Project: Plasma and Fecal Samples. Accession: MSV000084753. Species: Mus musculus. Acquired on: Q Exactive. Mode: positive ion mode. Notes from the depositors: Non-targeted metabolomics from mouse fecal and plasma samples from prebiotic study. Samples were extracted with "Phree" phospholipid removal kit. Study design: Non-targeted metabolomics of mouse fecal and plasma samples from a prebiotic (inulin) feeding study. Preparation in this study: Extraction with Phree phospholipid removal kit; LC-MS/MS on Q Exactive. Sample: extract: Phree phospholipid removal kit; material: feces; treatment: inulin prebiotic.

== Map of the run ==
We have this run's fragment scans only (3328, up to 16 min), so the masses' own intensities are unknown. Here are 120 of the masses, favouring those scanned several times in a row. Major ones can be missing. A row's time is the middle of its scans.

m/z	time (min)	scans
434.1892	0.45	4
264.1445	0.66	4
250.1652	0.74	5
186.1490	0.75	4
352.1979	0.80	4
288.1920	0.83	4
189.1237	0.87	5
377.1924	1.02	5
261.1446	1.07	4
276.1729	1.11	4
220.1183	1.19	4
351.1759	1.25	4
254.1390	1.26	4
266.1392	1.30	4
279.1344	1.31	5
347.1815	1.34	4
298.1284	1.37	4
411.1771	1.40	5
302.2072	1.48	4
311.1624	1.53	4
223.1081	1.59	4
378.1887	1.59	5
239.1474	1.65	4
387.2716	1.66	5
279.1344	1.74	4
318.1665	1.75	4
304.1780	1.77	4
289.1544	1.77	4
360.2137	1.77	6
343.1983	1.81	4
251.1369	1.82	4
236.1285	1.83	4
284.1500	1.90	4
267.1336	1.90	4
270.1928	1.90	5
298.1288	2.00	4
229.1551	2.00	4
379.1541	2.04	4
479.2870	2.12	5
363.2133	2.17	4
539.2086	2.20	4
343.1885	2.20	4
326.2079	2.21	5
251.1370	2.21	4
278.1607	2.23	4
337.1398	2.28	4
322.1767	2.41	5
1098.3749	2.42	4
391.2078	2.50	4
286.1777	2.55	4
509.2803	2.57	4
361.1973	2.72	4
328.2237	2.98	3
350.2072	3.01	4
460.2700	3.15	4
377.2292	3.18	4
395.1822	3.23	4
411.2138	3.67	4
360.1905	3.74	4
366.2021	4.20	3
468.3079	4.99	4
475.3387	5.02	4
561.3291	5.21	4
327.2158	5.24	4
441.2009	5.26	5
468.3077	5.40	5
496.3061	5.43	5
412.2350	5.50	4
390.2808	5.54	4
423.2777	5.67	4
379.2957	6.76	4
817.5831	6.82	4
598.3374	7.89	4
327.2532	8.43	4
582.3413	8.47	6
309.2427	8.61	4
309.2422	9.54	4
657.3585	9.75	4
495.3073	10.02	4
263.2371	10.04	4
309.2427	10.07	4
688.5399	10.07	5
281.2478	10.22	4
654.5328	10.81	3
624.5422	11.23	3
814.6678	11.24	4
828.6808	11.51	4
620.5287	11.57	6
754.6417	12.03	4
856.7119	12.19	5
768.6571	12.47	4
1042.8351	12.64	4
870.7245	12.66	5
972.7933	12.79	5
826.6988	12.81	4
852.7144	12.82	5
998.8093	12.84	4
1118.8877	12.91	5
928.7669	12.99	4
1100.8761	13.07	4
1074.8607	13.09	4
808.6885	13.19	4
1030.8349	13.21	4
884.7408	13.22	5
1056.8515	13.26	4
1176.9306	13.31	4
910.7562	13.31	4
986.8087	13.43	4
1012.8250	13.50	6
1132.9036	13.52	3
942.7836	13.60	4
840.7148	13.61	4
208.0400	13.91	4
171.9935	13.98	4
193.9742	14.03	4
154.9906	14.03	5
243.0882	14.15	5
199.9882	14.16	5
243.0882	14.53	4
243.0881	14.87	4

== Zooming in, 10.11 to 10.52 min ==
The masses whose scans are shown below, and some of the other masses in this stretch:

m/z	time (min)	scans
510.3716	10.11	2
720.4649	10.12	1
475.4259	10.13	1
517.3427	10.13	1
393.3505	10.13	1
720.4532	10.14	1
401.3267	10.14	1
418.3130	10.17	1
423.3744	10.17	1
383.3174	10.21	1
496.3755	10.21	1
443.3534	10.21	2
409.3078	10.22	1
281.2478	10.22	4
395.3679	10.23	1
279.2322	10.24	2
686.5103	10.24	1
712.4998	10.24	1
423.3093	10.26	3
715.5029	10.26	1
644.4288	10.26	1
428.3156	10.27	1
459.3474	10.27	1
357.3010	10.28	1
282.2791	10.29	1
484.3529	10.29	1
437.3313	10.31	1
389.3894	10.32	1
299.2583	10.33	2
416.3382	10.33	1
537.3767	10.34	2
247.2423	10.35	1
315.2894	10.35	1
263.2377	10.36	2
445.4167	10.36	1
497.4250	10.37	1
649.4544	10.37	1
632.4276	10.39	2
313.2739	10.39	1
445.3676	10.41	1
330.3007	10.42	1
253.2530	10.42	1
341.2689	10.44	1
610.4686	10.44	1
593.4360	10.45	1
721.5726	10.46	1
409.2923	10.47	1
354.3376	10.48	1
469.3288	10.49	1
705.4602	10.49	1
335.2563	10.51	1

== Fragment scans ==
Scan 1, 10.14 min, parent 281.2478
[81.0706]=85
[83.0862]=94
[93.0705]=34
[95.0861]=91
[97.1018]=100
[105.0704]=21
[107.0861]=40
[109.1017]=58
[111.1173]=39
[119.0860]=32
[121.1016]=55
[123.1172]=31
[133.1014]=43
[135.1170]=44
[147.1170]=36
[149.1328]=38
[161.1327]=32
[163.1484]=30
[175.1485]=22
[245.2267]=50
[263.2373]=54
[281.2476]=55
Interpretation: Ion formula C18H33O2+; adduct and structure open. Likely class: Fatty Acyls.
Annotated peaks:
- 81.0706 C6H9+
- 83.0862 C6H11+
- 93.0705 C7H9+
- 95.0861 C7H11+
- 97.1018 C7H13+
- 105.0704 C8H9+
- 107.0861 C8H11+
- 109.1017 C8H13+
- 111.1173 C8H15+
- 119.0860 C9H11+
- 121.1016 C9H13+
- 123.1172 C9H15+
- 133.1014 C10H13+
- 135.1170 C10H15+
- 147.1170 C11H15+
- 149.1328 C11H17+
- 163.1484 C12H19+
- 245.2267 C18H29+
- 263.2373 C18H31O+
- 281.2476 C18H33O2+ precursor

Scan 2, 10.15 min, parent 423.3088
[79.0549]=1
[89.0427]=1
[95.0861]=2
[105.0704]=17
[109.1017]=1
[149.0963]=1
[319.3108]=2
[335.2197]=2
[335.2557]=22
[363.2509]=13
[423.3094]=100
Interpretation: By mass alone: 105.0704 C8H9+, 95.0861 C7H11+. Ranked ion formulas (unconfirmed): C23H44NaO5+ 0.11.

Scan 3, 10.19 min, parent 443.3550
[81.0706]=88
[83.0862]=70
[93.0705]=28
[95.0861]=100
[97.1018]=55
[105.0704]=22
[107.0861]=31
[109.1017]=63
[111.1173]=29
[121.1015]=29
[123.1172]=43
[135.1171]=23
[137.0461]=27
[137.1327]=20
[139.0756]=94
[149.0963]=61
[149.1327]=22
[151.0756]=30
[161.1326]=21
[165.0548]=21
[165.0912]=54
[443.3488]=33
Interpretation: Ion formula C29H47O3+; adduct and structure open.
Annotated peaks:
- 81.0706 C6H9+
- 83.0862 C6H11+
- 93.0705 C7H9+
- 95.0861 C7H11+
- 97.1018 C7H13+
- 105.0704 C8H9+
- 107.0861 C8H11+
- 109.1017 C8H13+
- 111.1173 C8H15+
- 121.1015 C9H13+
- 123.1172 C9H15+
- 135.1171 C10H15+
- 137.1327 C10H17+
- 139.0756 C8H11O2+
- 149.0963 C10H13O+
- 149.1327 C11H17+
- 151.0756 C9H11O2+
- 161.1326 C12H17+
- 165.0548 C9H9O3+
- 165.0912 C10H13O2+
- 443.3488 C29H47O3+ precursor

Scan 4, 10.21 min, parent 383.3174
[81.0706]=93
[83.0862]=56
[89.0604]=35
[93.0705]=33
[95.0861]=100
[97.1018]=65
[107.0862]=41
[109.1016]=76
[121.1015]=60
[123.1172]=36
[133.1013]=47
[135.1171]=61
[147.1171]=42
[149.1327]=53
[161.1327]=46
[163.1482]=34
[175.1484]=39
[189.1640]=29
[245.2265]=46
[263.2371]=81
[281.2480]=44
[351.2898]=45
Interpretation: By mass alone: 163.1482 C12H19+, 161.1327 C12H17+, 149.1327 C11H17+, 147.1171 C11H15+, 135.1171 C10H15+, 133.1013 C10H13+, 123.1172 C9H15+, 121.1015 C9H13+, 109.1016 C8H13+, 107.0862 C8H11+, 97.1018 C7H13+, 95.0861 C7H11+, 93.0705 C7H9+, 89.0604 C4H9O2+, 83.0862 C6H11+, 81.0706 C6H9+. Commonly read as 89.0604 (polyethylene glycol unit), though other structures fit.

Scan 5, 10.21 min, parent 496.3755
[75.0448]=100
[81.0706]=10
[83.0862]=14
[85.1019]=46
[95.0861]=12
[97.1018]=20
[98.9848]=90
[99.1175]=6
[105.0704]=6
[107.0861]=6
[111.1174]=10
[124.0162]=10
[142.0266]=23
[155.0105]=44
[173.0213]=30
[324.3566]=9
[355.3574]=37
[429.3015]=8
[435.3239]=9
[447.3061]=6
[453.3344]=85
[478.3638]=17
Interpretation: A weak lead: LPE O-20:0, C25H54NO6P, [M+H]+.
Annotated peaks:
- 75.0448 C3H7O2+
- 81.0706 C6H9+
- 83.0862 C6H11+
- 85.1019 C6H13+
- 95.0861 C7H11+
- 97.1018 C7H13+
- 98.9848 H4O4P+
- 99.1175 C7H15+
- 105.0704 C8H9+
- 107.0861 C8H11+
- 111.1174 C8H15+
- 124.0162 C2H7NO3P+
- 142.0266 C2H9NO4P+
- 155.0105 C3H8O5P+
- 173.0213 C3H10O6P+
- 355.3574 C23H47O2+
- 435.3239 C23H48O5P+
- 453.3344 C23H50O6P+

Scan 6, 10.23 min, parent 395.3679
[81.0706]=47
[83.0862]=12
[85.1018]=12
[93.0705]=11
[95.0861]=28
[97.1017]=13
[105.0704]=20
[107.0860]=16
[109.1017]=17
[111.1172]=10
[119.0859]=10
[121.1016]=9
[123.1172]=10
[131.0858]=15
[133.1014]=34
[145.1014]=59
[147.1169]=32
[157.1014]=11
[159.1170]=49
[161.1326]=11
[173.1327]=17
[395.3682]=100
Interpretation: Ion formula probably C29H47+. Likely class: Steroids and steroid derivatives.
Chance of each structure:
- Ikshusterol, CCC(CCC(C)C1CCC2C3C(O)C=C4CC(O)CCC4(C)C3CCC12C)C(C)C as [M+H-2H2O]+ 0.19
- Stigmast-4-ene-3,6-diol, CCC(CCC(C)C1CCC2C3CC(O)C4=CC(O)CCC4(C)C3CCC12C)C(C)C as [M+H-2H2O]+ 0.04
- CCC(CCC(C)C1CCC2C3C=CC4=CC=CCC4(C)C3CCC12C)C(C)C as [M+H]+ 0.04
- something else 0.73
Annotated peaks:
- 81.0706 C6H9+
- 83.0862 C6H11+
- 85.1018 C6H13+
- 93.0705 C7H9+
- 95.0861 C7H11+
- 97.1017 C7H13+
- 105.0704 C8H9+
- 107.0860 C8H11+
- 109.1017 C8H13+
- 111.1172 C8H15+
- 119.0859 C9H11+
- 121.1016 C9H13+
- 123.1172 C9H15+
- 131.0858 C10H11+
- 133.1014 C10H13+
- 145.1014 C11H13+
- 147.1169 C11H15+
- 157.1014 C12H13+
- 159.1170 C12H15+
- 161.1326 C12H17+
- 173.1327 C13H17+
- 395.3682 C29H47+ precursor

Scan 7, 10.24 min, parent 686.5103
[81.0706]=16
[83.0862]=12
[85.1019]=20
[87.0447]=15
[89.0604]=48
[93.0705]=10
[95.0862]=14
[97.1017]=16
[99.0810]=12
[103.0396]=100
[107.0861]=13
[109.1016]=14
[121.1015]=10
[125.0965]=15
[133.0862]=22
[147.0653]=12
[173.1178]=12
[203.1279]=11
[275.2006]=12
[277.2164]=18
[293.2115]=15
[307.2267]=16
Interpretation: By mass alone: 173.1178 C9H17O3+, 133.0862 C6H13O3+, 125.0965 C8H13O+, 121.1015 C9H13+, 109.1016 C8H13+, 107.0861 C8H11+, 103.0396 C4H7O3+, 99.0810 C6H11O+, 97.1017 C7H13+, 95.0862 C7H11+, 93.0705 C7H9+, 89.0604 C4H9O2+, 87.0447 C4H7O2+, 85.1019 C6H13+, 83.0862 C6H11+, 81.0706 C6H9+. Commonly read as 133.0862 (polyethylene glycol unit), 89.0604 (polyethylene glycol unit), though other structures fit.

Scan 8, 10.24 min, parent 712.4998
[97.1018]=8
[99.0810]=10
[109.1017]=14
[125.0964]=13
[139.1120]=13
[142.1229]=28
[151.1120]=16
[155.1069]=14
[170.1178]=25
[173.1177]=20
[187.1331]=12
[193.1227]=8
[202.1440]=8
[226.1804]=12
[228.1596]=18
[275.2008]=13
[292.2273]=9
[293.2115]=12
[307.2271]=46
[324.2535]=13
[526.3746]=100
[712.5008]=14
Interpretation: Ion formula probably C39H70NO10+.
Annotated peaks:
- 97.1018 C7H13+
- 99.0810 C6H11O+
- 109.1017 C8H13+
- 125.0964 C8H13O+
- 139.1120 C9H15O+
- 142.1229 C8H16NO+
- 151.1120 C10H15O+
- 155.1069 C9H15O2+
- 170.1178 C9H16NO2+
- 173.1177 C9H17O3+
- 187.1331 C10H19O3+
- 193.1227 C12H17O2+
- 202.1440 C10H20NO3+
- 226.1804 C13H24NO2+
- 228.1596 C12H22NO3+
- 275.2008 C18H27O2+
- 292.2273 C18H30NO2+
- 293.2115 C18H29O3+
- 307.2271 C19H31O3+
- 324.2535 C19H34NO3+
- 526.3746 C29H52NO7+
- 712.5008 C39H70NO10+ precursor

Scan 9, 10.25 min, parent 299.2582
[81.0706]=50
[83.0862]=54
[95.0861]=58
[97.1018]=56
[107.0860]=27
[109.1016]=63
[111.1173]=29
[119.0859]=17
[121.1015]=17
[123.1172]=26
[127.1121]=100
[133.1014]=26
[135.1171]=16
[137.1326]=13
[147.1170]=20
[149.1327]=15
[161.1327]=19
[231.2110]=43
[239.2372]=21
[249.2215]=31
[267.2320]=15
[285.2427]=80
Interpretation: Ion formula C18H35O3+; adduct and structure open. Likely class: Fatty Acyls.
Annotated peaks:
- 81.0706 C6H9+
- 83.0862 C6H11+
- 95.0861 C7H11+
- 97.1018 C7H13+
- 107.0860 C8H11+
- 109.1016 C8H13+
- 111.1173 C8H15+
- 119.0859 C9H11+
- 121.1015 C9H13+
- 123.1172 C9H15+
- 127.1121 C8H15O+
- 133.1014 C10H13+
- 135.1171 C10H15+
- 137.1326 C10H17+
- 147.1170 C11H15+
- 149.1327 C11H17+
- 161.1327 C12H17+
- 231.2110 C17H27+
- 239.2372 C16H31O+
- 249.2215 C17H29O+
- 267.2320 C17H31O2+
- 285.2427 C17H33O3+

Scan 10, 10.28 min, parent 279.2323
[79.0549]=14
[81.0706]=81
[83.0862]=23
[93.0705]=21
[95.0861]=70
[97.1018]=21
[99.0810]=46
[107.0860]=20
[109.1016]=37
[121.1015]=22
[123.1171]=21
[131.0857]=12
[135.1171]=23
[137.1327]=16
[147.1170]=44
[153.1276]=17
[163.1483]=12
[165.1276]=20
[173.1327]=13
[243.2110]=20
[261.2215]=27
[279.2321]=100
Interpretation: Ion formula C18H31O2+; adduct and structure open.
Annotated peaks:
- 79.0549 C6H7+
- 81.0706 C6H9+
- 83.0862 C6H11+
- 93.0705 C7H9+
- 95.0861 C7H11+
- 97.1018 C7H13+
- 99.0810 C6H11O+
- 107.0860 C8H11+
- 109.1016 C8H13+
- 121.1015 C9H13+
- 123.1171 C9H15+
- 131.0857 C10H11+
- 135.1171 C10H15+
- 137.1327 C10H17+
- 147.1170 C11H15+
- 153.1276 C10H17O+
- 163.1483 C12H19+
- 165.1276 C11H17O+
- 243.2110 C18H27+
- 261.2215 C18H29O+
- 279.2321 C18H31O2+ precursor

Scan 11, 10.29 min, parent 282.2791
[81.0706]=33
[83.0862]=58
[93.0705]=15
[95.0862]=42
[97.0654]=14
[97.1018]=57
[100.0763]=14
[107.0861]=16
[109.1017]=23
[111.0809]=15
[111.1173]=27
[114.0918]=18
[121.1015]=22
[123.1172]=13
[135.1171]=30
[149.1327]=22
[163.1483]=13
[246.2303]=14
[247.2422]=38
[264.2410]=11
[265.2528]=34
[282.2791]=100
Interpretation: A weak lead: FA 18:1 amide, C18H35NO, [M+H]+.
Annotated peaks:
- 81.0706 C6H9+
- 83.0862 C6H11+
- 93.0705 C7H9+
- 95.0862 C7H11+
- 97.0654 C6H9O+
- 97.1018 C7H13+
- 100.0763 C5H10NO+
- 107.0861 C8H11+
- 109.1017 C8H13+
- 111.0809 C7H11O+
- 111.1173 C8H15+
- 114.0918 C6H12NO+
- 121.1015 C9H13+
- 123.1172 C9H15+
- 135.1171 C10H15+
- 149.1327 C11H17+
- 247.2422 C18H31+
- 265.2528 C18H33O+
- 282.2791 C18H36NO+ precursor

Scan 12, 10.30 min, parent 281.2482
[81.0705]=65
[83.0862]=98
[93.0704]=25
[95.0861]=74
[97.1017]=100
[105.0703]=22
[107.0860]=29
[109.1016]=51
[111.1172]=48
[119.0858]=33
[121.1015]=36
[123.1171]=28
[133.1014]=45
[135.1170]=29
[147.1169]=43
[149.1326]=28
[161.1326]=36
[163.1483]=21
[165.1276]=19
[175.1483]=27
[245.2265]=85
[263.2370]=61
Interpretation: Ion formula C18H33O2+; adduct and structure open. This ion alone may not settle the call.
Annotated peaks:
- 81.0705 C6H9+
- 83.0862 C6H11+
- 93.0704 C7H9+
- 95.0861 C7H11+
- 97.1017 C7H13+
- 105.0703 C8H9+
- 107.0860 C8H11+
- 109.1016 C8H13+
- 111.1172 C8H15+
- 119.0858 C9H11+
- 121.1015 C9H13+
- 123.1171 C9H15+
- 133.1014 C10H13+
- 135.1170 C10H15+
- 147.1169 C11H15+
- 149.1326 C11H17+
- 163.1483 C12H19+
- 165.1276 C11H17O+
- 245.2265 C18H29+
- 263.2370 C18H31O+

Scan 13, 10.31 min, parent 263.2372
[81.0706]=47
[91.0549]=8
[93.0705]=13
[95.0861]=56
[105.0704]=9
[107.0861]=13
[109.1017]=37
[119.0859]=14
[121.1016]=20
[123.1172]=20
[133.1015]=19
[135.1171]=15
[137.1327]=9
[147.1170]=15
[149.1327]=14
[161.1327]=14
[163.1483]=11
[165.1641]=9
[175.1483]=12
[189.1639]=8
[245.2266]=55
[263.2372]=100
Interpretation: Ion formula C18H31O+; adduct and structure open. Likely class: Fatty Acyls.
Annotated peaks:
- 81.0706 C6H9+
- 91.0549 C7H7+
- 93.0705 C7H9+
- 95.0861 C7H11+
- 105.0704 C8H9+
- 107.0861 C8H11+
- 109.1017 C8H13+
- 119.0859 C9H11+
- 121.1016 C9H13+
- 123.1172 C9H15+
- 133.1015 C10H13+
- 135.1171 C10H15+
- 137.1327 C10H17+
- 147.1170 C11H15+
- 149.1327 C11H17+
- 161.1327 C12H17+
- 163.1483 C12H19+
- 165.1641 C12H21+
- 175.1483 C13H19+
- 189.1639 C14H21+
- 245.2266 C18H29+
- 263.2372 C18H31O+ precursor

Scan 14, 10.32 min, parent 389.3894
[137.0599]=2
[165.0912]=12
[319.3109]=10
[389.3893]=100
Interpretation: Ion formula probably C26H49N2+. This ion alone may not settle the call.

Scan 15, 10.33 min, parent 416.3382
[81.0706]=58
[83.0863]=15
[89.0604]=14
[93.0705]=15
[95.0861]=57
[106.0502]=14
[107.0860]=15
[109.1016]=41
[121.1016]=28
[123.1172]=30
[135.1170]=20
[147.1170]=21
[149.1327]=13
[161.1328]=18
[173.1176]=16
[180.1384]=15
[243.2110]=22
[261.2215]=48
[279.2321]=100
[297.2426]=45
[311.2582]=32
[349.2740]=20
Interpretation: By mass alone: 173.1176 C9H17O3+, 161.1328 C12H17+, 149.1327 C11H17+, 147.1170 C11H15+, 135.1170 C10H15+, 123.1172 C9H15+, 121.1016 C9H13+, 109.1016 C8H13+, 107.0860 C8H11+, 106.0502 C3H8NO3+, 95.0861 C7H11+, 93.0705 C7H9+, 89.0604 C4H9O2+, 83.0863 C6H11+, 81.0706 C6H9+. Ranked ion formulas (unconfirmed): C23H46NO5+ 0.49.

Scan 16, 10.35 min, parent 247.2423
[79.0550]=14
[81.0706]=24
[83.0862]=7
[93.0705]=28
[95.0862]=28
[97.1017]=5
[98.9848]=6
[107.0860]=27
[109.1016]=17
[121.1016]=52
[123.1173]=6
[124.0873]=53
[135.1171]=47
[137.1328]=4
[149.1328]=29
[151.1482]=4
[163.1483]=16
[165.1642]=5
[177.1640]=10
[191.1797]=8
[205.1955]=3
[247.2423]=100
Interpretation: Ion formula C18H31+; adduct and structure open. Possibly formed in the source.
Annotated peaks:
- 79.0550 C6H7+
- 81.0706 C6H9+
- 83.0862 C6H11+
- 93.0705 C7H9+
- 95.0862 C7H11+
- 97.1017 C7H13+
- 107.0860 C8H11+
- 109.1016 C8H13+
- 121.1016 C9H13+
- 123.1173 C9H15+
- 135.1171 C10H15+
- 137.1328 C10H17+
- 149.1328 C11H17+
- 151.1482 C11H19+
- 163.1483 C12H19+
- 165.1642 C12H21+
- 177.1640 C13H21+
- 191.1797 C14H23+
- 205.1955 C15H25+
- 247.2423 C18H31+ precursor

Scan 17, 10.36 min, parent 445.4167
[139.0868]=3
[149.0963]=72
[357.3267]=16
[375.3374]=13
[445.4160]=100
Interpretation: Ranked ion formulas (unconfirmed): C29H53N2O+ 0.75. If right, neutral C29H52N2O, [M+H]+. Under C29H53N2O+: assigned ions: 375.3374 C24H43N2O+, 357.3267 C24H41N2+, 149.0963 C10H13O+, 139.0868 C7H11N2O+.

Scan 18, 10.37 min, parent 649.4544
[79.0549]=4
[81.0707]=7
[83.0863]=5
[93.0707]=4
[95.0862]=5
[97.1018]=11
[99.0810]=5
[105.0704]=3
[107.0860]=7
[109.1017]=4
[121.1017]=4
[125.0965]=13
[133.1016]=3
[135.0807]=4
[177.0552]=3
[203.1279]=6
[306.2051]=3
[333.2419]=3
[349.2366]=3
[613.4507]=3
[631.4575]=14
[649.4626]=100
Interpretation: By mass alone: 135.0807 C9H11O+, 133.1016 C10H13+, 125.0965 C8H13O+, 121.1017 C9H13+, 109.1017 C8H13+, 107.0860 C8H11+, 105.0704 C8H9+, 99.0810 C6H11O+, 97.1018 C7H13+, 95.0862 C7H11+, 93.0707 C7H9+, 83.0863 C6H11+, 81.0707 C6H9+, 79.0549 C6H7+.

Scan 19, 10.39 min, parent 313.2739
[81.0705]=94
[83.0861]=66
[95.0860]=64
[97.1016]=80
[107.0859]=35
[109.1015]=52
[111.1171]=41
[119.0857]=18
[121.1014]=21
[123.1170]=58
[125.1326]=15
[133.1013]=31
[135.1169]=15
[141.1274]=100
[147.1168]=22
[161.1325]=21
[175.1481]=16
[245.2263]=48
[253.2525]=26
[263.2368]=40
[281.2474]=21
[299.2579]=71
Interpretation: Ion formula C19H37O3+; adduct and structure open. Likely class: Fatty Acyls. Possibly formed in the source.
Annotated peaks:
- 81.0705 C6H9+
- 83.0861 C6H11+
- 95.0860 C7H11+
- 97.1016 C7H13+
- 107.0859 C8H11+
- 109.1015 C8H13+
- 111.1171 C8H15+
- 119.0857 C9H11+
- 121.1014 C9H13+
- 123.1170 C9H15+
- 125.1326 C9H17+
- 133.1013 C10H13+
- 135.1169 C10H15+
- 141.1274 C9H17O+
- 147.1168 C11H15+
- 161.1325 C12H17+
- 245.2263 C18H29+
- 253.2525 C17H33O+
- 263.2368 C18H31O+
- 281.2474 C18H33O2+
- 299.2579 C18H35O3+

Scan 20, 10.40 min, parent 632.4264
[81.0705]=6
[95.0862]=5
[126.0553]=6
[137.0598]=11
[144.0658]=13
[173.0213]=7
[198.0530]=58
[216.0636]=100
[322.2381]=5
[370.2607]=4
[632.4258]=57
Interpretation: By mass alone: 144.0658 C6H10NO3+, 126.0553 C6H8NO2+, 95.0862 C7H11+, 81.0705 C6H9+. Ranked ion formulas (unconfirmed): C33H63NO8P+ 0.14.

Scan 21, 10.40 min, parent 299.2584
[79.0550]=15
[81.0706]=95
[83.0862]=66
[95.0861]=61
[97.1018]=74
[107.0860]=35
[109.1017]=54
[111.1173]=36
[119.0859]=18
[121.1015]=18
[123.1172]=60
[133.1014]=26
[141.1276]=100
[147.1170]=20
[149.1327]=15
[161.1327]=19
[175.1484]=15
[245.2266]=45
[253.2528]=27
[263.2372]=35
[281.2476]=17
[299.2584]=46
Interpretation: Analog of FA 18:2; mass difference +18.0106, +H2O. Ion formula C18H35O3+. Probably water added: a hydrated form, or a less dehydrated ion of the same compound; the site is not known. The formula is firmer than the structure.
Annotated peaks:
- 81.0706 C6H9+
- 83.0862 C6H11+
- 95.0861 C7H11+
- 97.1018 C7H13+
- 107.0860 C8H11+
- 109.1017 C8H13+
- 111.1173 C8H15+
- 119.0859 C9H11+
- 121.1015 C9H13+
- 123.1172 C9H15+
- 133.1014 C10H13+
- 141.1276 C9H17O+
- 147.1170 C11H15+
- 149.1327 C11H17+
- 161.1327 C12H17+
- 245.2266 C18H29+
- 263.2372 C18H31O+
- 281.2476 C18H33O2+
- 299.2584 C18H35O3+ precursor

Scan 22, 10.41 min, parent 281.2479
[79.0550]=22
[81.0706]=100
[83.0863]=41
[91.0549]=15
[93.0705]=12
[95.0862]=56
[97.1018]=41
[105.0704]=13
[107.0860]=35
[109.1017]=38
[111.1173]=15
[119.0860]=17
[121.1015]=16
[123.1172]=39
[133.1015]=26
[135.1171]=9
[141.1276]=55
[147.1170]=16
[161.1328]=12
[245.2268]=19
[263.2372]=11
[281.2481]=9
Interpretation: Ion formula C18H33O2+; adduct and structure open.
Annotated peaks:
- 79.0550 C6H7+
- 81.0706 C6H9+
- 83.0863 C6H11+
- 91.0549 C7H7+
- 93.0705 C7H9+
- 95.0862 C7H11+
- 97.1018 C7H13+
- 105.0704 C8H9+
- 107.0860 C8H11+
- 109.1017 C8H13+
- 111.1173 C8H15+
- 119.0860 C9H11+
- 121.1015 C9H13+
- 123.1172 C9H15+
- 133.1015 C10H13+
- 135.1171 C10H15+
- 141.1276 C9H17O+
- 147.1170 C11H15+
- 245.2268 C18H29+
- 263.2372 C18H31O+
- 281.2481 C18H33O2+ precursor

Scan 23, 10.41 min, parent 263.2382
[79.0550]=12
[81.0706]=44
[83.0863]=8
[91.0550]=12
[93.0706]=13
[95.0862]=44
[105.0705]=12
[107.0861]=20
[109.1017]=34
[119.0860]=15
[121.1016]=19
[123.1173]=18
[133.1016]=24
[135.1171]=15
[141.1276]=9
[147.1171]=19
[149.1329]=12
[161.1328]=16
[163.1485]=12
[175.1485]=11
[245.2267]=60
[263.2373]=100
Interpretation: Ion formula C18H31O+; adduct and structure open. Likely class: Fatty Acyls.
Annotated peaks:
- 79.0550 C6H7+
- 81.0706 C6H9+
- 83.0863 C6H11+
- 91.0550 C7H7+
- 93.0706 C7H9+
- 95.0862 C7H11+
- 105.0705 C8H9+
- 107.0861 C8H11+
- 109.1017 C8H13+
- 119.0860 C9H11+
- 121.1016 C9H13+
- 123.1173 C9H15+
- 133.1016 C10H13+
- 135.1171 C10H15+
- 141.1276 C9H17O+
- 147.1171 C11H15+
- 149.1329 C11H17+
- 161.1328 C12H17+
- 163.1485 C12H19+
- 175.1485 C13H19+
- 245.2267 C18H29+
- 263.2373 C18H31O+ precursor

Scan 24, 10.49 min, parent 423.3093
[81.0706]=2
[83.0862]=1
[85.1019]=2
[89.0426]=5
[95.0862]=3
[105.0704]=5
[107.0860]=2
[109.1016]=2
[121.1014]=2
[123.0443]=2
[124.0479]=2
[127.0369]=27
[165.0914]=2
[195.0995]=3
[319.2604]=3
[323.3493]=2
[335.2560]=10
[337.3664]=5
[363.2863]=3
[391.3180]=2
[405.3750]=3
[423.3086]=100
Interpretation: By mass alone: 123.0443 C7H7O2+, 121.1014 C9H13+, 109.1016 C8H13+, 107.0860 C8H11+, 105.0704 C8H9+, 95.0862 C7H11+, 85.1019 C6H13+, 83.0862 C6H11+, 81.0706 C6H9+.

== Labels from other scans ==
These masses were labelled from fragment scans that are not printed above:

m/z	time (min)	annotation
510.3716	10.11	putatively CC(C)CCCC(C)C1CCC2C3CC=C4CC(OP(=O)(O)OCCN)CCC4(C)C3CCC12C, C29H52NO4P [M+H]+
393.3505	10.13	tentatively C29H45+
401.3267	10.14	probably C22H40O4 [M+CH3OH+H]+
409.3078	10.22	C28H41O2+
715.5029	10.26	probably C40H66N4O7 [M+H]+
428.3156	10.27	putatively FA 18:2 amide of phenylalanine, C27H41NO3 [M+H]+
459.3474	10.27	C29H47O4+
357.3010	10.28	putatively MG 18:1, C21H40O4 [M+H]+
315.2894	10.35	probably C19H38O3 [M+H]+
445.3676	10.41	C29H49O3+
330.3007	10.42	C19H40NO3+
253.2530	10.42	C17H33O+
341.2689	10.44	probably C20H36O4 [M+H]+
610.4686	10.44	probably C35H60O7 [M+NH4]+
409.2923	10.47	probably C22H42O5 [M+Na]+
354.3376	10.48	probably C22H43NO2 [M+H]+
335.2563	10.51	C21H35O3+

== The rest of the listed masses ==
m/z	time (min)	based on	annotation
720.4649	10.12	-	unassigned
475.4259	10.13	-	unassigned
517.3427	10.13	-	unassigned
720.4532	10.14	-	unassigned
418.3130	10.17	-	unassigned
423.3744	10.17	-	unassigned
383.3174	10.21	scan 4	unassigned
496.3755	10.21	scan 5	tentatively LPE O-20:0, C25H54NO6P [M+H]+
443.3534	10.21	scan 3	C29H47O3+
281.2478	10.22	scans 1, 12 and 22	C18H33O2+
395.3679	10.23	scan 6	tentatively C29H47+
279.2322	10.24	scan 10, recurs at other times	C18H31O2+ (perhaps background, or a peak's tail)
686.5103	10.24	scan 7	unassigned
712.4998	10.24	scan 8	tentatively C39H70NO10+
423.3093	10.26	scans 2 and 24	unassigned
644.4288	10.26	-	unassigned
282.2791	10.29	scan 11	tentatively FA 18:1 amide, C18H35NO [M+H]+, usually a lab contaminant
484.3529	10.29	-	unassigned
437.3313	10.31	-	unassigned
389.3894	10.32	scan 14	tentatively C26H49N2+
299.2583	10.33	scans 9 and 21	C18H35O3+
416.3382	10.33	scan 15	unassigned
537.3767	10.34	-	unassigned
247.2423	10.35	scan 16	C18H31+
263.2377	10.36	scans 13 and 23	C18H31O+
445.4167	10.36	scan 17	unassigned
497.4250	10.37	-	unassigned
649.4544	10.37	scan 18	unassigned
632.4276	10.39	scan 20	unassigned
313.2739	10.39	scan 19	C19H37O3+
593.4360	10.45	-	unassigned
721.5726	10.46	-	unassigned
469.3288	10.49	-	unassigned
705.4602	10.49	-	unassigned